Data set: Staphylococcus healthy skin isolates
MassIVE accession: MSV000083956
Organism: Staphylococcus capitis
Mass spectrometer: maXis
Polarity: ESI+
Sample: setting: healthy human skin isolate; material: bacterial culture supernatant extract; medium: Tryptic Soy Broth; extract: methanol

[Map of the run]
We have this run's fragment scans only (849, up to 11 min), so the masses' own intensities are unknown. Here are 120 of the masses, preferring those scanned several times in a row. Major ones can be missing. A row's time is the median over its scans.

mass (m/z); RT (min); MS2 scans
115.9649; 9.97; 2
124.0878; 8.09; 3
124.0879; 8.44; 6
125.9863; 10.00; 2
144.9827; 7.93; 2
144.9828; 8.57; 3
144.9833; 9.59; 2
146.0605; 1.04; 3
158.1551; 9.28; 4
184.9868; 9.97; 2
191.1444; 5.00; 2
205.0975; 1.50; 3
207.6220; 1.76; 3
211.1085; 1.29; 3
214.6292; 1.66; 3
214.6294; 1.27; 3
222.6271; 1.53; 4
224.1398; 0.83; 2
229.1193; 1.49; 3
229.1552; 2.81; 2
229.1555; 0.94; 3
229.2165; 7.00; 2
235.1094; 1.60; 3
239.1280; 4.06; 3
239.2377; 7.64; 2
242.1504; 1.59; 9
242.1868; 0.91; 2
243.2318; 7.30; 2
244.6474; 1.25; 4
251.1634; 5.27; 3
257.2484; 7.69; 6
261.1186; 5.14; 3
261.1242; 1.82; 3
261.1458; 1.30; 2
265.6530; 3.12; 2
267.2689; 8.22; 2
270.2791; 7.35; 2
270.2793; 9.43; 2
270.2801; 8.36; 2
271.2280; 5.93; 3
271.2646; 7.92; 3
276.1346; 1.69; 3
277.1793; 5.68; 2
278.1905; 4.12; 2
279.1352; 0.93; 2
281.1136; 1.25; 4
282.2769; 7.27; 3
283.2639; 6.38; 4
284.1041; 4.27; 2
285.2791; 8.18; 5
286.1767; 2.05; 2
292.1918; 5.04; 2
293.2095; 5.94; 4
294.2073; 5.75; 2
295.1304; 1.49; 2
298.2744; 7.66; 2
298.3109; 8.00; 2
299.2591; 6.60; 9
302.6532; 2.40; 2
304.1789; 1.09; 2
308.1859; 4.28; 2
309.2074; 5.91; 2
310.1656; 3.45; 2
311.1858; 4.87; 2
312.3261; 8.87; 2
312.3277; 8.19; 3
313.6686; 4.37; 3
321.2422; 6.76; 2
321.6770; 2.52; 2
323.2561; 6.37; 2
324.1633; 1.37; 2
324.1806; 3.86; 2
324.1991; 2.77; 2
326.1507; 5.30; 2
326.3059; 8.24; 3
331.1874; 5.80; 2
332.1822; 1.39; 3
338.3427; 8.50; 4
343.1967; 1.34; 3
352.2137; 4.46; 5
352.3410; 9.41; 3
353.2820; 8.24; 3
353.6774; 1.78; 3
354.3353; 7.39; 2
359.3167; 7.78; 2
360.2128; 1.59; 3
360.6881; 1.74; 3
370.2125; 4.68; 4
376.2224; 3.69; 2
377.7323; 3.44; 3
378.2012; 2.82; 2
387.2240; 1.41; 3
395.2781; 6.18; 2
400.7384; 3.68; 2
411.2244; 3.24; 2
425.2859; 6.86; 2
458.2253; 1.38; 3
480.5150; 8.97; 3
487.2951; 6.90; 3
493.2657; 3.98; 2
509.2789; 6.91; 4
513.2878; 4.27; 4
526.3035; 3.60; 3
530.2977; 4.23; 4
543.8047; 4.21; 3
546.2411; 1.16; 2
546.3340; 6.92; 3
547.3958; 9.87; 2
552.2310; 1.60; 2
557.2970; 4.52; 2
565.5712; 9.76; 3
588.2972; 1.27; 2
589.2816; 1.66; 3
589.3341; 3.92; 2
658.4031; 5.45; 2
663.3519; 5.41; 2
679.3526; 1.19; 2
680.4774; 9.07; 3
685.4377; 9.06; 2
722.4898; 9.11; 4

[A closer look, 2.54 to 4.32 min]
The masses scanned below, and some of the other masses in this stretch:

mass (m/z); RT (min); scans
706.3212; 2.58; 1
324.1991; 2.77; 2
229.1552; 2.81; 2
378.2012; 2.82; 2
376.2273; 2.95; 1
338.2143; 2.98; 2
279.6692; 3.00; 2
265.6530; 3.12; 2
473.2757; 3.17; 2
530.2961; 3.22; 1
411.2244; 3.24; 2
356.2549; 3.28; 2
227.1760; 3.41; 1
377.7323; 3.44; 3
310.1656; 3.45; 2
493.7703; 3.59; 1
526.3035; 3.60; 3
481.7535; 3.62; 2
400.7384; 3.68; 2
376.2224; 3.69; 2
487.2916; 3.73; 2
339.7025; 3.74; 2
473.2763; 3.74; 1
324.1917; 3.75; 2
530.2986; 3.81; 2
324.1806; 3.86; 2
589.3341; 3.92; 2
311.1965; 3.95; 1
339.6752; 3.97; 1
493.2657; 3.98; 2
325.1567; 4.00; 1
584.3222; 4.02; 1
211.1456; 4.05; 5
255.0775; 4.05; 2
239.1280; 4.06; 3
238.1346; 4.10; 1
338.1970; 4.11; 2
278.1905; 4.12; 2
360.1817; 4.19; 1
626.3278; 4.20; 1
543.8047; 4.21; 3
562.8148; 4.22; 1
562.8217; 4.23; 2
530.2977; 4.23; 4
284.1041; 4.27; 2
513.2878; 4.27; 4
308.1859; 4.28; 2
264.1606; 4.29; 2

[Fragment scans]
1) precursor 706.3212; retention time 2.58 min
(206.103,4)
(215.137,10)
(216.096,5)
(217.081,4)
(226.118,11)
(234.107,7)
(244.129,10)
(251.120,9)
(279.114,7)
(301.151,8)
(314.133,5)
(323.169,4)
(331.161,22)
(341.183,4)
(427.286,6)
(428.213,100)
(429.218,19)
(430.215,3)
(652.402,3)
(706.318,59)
Likely formula C32H47N7O9S ([M+H]+, ion C32H48N7O9S+). Estimated probability 0.96. Class: Polypeptides.
Structure candidates for C32H47N7O9S [M+H]+, most likely first: CSCCC(N)C(=O)NC(Cc1ccccc1)C(=O)N1CCCC1C(=O)N1CCCC1C(=O)NC(CCC(N)=O)C(=O)NC(CO)C(=O)O (in silico): 0.21; none of these: 0.79
Peaks: m/z 706.318 C32H48N7O9S+ precursor; m/z 226.118 C10H16N3O3+

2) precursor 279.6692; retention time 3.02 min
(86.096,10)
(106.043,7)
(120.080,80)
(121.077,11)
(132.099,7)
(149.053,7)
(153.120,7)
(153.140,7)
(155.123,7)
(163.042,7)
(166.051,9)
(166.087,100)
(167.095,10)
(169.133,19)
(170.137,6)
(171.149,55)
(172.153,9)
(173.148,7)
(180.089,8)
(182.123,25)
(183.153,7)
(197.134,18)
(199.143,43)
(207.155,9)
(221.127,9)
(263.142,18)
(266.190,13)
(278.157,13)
Not annotated.

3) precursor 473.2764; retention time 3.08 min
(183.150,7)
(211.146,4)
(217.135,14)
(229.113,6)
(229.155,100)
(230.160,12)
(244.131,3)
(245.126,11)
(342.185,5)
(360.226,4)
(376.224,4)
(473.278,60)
Likely formula C25H36N4O5 ([M+H]+, ion C25H37N4O5+). Estimated probability 0.96. Class: Polypeptides.
Structure candidates for C25H36N4O5 [M+H]+, most likely first: CCC(C)C(NC(=O)C1CCCN1C(=O)C(Cc1ccccc1)NC(=O)C1CCCN1)C(=O)O (in silico): 0.19; CC(C)CC(NC(=O)C1CCCN1C(=O)C(Cc1ccccc1)NC(=O)C1CCCN1)C(=O)O (in silico): 0.03; none of these: 0.78
Peaks: m/z 473.278 C25H37N4O5+ precursor; m/z 342.185 C24H24NO+; m/z 229.155 C11H21N2O3+; m/z 217.135 C13H17N2O+; m/z 183.150 C10H19N2O+

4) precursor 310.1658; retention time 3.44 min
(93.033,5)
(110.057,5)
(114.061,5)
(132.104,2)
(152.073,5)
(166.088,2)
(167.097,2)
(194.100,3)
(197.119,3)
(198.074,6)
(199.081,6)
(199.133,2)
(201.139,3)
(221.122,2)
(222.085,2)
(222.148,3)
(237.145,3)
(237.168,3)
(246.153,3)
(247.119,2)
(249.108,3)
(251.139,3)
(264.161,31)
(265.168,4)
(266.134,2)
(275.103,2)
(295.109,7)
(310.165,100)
Precursor loses CH2O2 to 264.161. Candidate ion formulas, none certain: C13H28NO5S+, score 0.13.

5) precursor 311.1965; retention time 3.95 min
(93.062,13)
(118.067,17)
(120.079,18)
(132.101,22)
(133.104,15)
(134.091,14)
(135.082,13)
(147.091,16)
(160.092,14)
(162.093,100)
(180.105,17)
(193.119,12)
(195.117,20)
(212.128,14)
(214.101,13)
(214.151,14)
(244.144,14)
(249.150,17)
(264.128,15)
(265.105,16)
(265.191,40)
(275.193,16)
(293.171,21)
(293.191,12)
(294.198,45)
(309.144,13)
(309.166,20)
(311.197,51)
Tentative composition C16H27N2O4+. Estimated probability 0.63.
Peaks: m/z 311.197 C16H27N2O4+ precursor; m/z 265.191 C15H25N2O2+; m/z 249.150 C15H21O3+; m/z 212.128 C11H18NO3+; m/z 195.117 C15H15+; m/z 193.119 C7H17N2O4+; m/z 162.093 C10H12NO+; m/z 147.091 C9H11N2+; m/z 132.101 C6H14NO2+; m/z 118.067 C8H8N+

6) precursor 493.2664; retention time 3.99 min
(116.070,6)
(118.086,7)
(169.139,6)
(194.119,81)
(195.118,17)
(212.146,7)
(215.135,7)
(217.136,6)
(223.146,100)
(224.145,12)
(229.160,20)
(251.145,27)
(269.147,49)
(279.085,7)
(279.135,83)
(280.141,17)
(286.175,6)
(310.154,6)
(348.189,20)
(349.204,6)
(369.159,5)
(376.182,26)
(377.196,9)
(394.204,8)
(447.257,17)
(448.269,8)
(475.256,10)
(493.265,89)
Likely formula C24H36N4O7 ([M+H]+, ion C24H37N4O7+). This scan alone may not settle the call. Estimated probability 0.80.
Peaks: m/z 493.265 C24H37N4O7+ precursor; m/z 475.256 C24H35N4O6+; m/z 447.257 C23H35N4O5+; m/z 376.182 C19H26N3O5+; m/z 348.189 C18H26N3O4+; m/z 286.175 C13H24N3O4+; m/z 279.135 C14H19N2O4+; m/z 279.085 C14H15O6+; m/z 251.145 C18H19O+; m/z 229.160 C16H21O+; m/z 224.145 C16H18N+; m/z 217.136 C13H17N2O+; m/z 195.118 C15H15+; m/z 194.119 C11H16NO2+; m/z 118.086 C5H12NO2+; m/z 116.070 C5H10NO2+

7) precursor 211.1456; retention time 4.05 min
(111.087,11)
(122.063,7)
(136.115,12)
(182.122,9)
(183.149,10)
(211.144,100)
Tentative composition C11H19N2O2+. This scan alone may not settle the call.

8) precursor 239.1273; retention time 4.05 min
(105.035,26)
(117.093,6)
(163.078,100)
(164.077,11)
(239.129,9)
The ion is C13H19O4+. This scan alone may not settle the call. Much of the strong signal is not assigned to this ion.

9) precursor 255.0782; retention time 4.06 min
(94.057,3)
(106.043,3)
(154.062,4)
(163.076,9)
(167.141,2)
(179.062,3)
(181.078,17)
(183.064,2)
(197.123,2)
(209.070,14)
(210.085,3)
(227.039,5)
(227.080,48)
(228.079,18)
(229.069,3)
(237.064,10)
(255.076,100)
Likely formula C14H10N2O3 ([M+H]+, ion C14H11N2O3+). This scan alone may not settle the call. Estimated probability 0.91.
Structure candidates for C14H10N2O3 [M+H]+, most likely first: 9H-Pyrido(3,4-b)indole-3-carboxylic acid, 1-acetyl-, CC(=O)c1nc(C(=O)O)cc2c1[nH]c1ccccc12: 0.13; O=C(O)c1cc2c([nH]c3ccccc32)c(C=CO)n1 (in silico): 0.04; 5-methyl-4-oxo-1H-1,10-phenanthroline-2-carboxylic acid, Cc1cc2cccnc2c2[nH]c(C(=O)O)cc(=O)c12: 0.03; none of these: 0.80
Peaks: m/z 255.076 C14H11N2O3+ precursor; m/z 237.064 C14H9N2O2+; m/z 227.080 C13H11N2O2+; m/z 209.070 C13H9N2O+; m/z 179.062 C12H7N2+

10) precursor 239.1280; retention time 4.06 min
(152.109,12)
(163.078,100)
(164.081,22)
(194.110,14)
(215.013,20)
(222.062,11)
The ion is C13H19O4+. This scan alone may not settle the call. Much of the strong signal is not assigned to this ion.

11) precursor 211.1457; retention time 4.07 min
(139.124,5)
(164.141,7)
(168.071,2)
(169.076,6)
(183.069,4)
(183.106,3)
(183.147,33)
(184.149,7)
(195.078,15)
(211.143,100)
Tentative composition C11H19N2O2+. This scan alone may not settle the call.

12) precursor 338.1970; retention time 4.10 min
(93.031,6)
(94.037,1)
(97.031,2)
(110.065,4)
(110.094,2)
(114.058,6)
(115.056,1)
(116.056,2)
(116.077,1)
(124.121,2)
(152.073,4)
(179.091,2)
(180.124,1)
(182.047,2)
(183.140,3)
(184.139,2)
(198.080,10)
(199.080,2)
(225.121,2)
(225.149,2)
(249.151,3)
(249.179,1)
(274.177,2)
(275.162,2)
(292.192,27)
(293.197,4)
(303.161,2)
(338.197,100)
Tentative composition C18H28NO5+. This scan alone may not settle the call.

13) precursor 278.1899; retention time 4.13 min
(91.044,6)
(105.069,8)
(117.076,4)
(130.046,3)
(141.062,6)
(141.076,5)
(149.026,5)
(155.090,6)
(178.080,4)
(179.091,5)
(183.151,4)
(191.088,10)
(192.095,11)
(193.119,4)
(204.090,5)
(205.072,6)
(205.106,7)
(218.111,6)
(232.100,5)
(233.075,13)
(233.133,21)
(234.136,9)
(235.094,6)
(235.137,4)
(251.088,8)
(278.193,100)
The ion is C20H24N+.

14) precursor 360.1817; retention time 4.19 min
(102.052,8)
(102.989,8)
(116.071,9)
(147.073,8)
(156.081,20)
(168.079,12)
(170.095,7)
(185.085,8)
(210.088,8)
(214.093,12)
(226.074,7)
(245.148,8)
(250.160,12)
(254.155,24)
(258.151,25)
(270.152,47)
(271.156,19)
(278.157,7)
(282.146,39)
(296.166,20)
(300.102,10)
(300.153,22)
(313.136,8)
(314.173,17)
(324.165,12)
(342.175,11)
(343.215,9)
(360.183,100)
Tentative composition C20H26NO5+. This scan alone may not settle the call. Estimated probability 0.78.
Peaks: m/z 360.183 C20H26NO5+ precursor; m/z 314.173 C19H24NO3+; m/z 296.166 C19H22NO2+; m/z 282.146 C18H20NO2+; m/z 278.157 C19H20NO+; m/z 270.152 C17H20NO2+; m/z 258.151 C16H20NO2+; m/z 254.155 C17H20NO+; m/z 250.160 C18H20N+; m/z 170.095 C12H12N+; m/z 168.079 C12H10N+; m/z 156.081 C11H10N+; m/z 116.071 C5H10NO2+

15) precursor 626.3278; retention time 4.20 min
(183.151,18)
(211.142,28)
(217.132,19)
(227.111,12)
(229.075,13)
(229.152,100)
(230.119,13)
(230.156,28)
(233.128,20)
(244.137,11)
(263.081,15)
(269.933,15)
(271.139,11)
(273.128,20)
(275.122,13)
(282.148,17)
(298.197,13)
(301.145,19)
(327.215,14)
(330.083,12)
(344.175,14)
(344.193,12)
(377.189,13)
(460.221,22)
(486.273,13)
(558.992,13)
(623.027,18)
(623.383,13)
Likely formula C31H43N7O7 ([M+H]+, ion C31H44N7O7+). Estimated probability 0.90. Class: Carboxylic acids and derivatives. This scan alone may not settle the call.
Peaks: m/z 271.139 C11H19N4O4+; m/z 263.081 C16H11N2O2+; m/z 233.128 C13H17N2O2+; m/z 229.152 C11H21N2O3+; m/z 229.075 C16H9N2+; m/z 217.132 C13H17N2O+; m/z 183.151 C10H19N2O+

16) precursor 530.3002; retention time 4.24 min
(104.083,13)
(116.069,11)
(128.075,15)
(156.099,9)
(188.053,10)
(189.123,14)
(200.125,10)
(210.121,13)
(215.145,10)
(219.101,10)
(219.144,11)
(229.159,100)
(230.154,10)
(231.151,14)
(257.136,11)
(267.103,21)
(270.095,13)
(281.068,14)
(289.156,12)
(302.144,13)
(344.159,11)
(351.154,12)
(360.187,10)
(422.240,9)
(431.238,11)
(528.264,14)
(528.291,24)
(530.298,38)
Small ions: 116.069 C5H10NO2+, 104.083 C3H10N3O+.

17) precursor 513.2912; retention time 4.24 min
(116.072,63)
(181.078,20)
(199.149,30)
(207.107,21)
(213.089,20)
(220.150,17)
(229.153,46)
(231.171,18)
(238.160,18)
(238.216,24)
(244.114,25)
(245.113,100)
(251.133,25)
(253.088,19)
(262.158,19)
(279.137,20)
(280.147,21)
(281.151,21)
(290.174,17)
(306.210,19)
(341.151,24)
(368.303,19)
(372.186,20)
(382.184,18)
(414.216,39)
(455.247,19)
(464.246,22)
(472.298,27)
Small ions: 116.072 C5H10NO2+.

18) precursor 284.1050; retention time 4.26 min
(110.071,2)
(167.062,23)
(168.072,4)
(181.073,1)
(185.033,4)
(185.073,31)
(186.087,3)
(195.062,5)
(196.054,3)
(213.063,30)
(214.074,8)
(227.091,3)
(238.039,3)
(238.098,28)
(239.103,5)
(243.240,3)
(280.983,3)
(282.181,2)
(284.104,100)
Tentative composition C15H14N3O3+. This scan alone may not settle the call.

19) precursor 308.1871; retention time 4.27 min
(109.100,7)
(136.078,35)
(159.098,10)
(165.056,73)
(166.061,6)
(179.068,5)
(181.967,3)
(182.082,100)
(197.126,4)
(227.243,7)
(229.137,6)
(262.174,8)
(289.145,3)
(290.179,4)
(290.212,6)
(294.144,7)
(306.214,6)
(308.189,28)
Likely formula C17H25NO4 ([M+H]+, ion C17H26NO4+). This scan alone may not settle the call. Estimated probability 0.82.
Structure candidates for C17H25NO4 [M+H]+, most likely first: Tyr-C8:0, CCCCCCCC(=O)NC(Cc1ccc(O)cc1)C(=O)O: 0.11; none of these: 0.89
Peaks: m/z 182.082 C9H12NO3+; m/z 165.056 C9H9O3+; m/z 109.100 C8H13+

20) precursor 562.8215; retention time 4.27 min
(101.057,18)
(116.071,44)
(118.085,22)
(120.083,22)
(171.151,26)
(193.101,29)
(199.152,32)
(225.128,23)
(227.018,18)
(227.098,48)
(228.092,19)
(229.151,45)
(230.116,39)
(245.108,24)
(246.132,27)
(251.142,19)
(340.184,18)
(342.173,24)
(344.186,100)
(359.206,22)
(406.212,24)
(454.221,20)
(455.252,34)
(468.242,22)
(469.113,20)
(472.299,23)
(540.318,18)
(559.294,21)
Small ions: 118.085 C5H12NO2+, 116.071 C5H10NO2+.

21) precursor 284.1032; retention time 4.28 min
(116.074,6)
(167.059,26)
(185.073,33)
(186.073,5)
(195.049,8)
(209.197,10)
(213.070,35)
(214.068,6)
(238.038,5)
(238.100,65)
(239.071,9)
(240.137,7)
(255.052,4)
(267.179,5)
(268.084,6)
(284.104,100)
Tentative composition C15H14N3O3+. This scan alone may not settle the call.

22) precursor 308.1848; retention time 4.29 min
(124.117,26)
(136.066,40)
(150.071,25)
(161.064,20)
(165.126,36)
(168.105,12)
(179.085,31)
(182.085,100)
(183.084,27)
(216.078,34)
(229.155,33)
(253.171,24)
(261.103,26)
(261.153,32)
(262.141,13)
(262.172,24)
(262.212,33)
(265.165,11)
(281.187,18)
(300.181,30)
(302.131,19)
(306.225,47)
The ion is C17H26NO4+. This scan alone may not settle the call. Much of the strong signal is not assigned to this ion.

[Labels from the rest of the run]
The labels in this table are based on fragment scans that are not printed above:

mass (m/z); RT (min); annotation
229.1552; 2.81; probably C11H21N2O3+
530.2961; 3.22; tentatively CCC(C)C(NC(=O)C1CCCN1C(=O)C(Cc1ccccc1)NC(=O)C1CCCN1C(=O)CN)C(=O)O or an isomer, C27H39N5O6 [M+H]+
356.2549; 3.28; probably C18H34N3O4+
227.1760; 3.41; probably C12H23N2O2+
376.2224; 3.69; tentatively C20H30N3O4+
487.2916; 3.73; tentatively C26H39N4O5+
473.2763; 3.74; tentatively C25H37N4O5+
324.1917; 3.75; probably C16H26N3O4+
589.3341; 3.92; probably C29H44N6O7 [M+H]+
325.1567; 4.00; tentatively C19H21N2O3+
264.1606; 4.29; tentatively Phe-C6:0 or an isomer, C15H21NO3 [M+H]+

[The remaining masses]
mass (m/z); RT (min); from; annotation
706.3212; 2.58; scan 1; probably C32H47N7O9S [M+H]+
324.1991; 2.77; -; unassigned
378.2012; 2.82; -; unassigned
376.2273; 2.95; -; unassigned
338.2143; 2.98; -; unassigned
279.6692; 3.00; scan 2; unassigned
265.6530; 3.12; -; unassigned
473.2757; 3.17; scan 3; probably C25H36N4O5 [M+H]+
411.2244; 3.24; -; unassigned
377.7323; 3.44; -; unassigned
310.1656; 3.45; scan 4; unassigned
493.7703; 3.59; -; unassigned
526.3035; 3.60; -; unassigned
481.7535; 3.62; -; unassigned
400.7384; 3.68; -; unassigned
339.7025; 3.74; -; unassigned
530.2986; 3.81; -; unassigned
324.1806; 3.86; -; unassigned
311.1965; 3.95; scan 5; tentatively C16H27N2O4+
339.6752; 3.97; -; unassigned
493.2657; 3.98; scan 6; probably C24H36N4O7 [M+H]+
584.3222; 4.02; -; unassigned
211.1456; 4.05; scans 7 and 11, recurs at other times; tentatively C11H19N2O2+ (perhaps background, or a peak's tail)
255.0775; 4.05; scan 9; probably C14H10N2O3 [M+H]+
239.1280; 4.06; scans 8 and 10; probably C13H19O4+ (the spectrum may be mixed)
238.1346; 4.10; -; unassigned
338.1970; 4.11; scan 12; tentatively C18H28NO5+
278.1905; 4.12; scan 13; probably C20H24N+
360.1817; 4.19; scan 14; tentatively C20H26NO5+
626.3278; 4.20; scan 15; probably C31H43N7O7 [M+H]+
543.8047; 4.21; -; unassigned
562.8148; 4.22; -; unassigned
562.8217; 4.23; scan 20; unassigned
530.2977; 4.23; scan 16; unassigned
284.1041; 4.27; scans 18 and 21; tentatively C15H14N3O3+
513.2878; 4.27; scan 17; unassigned
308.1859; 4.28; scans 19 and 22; probably C17H25NO4 [M+H]+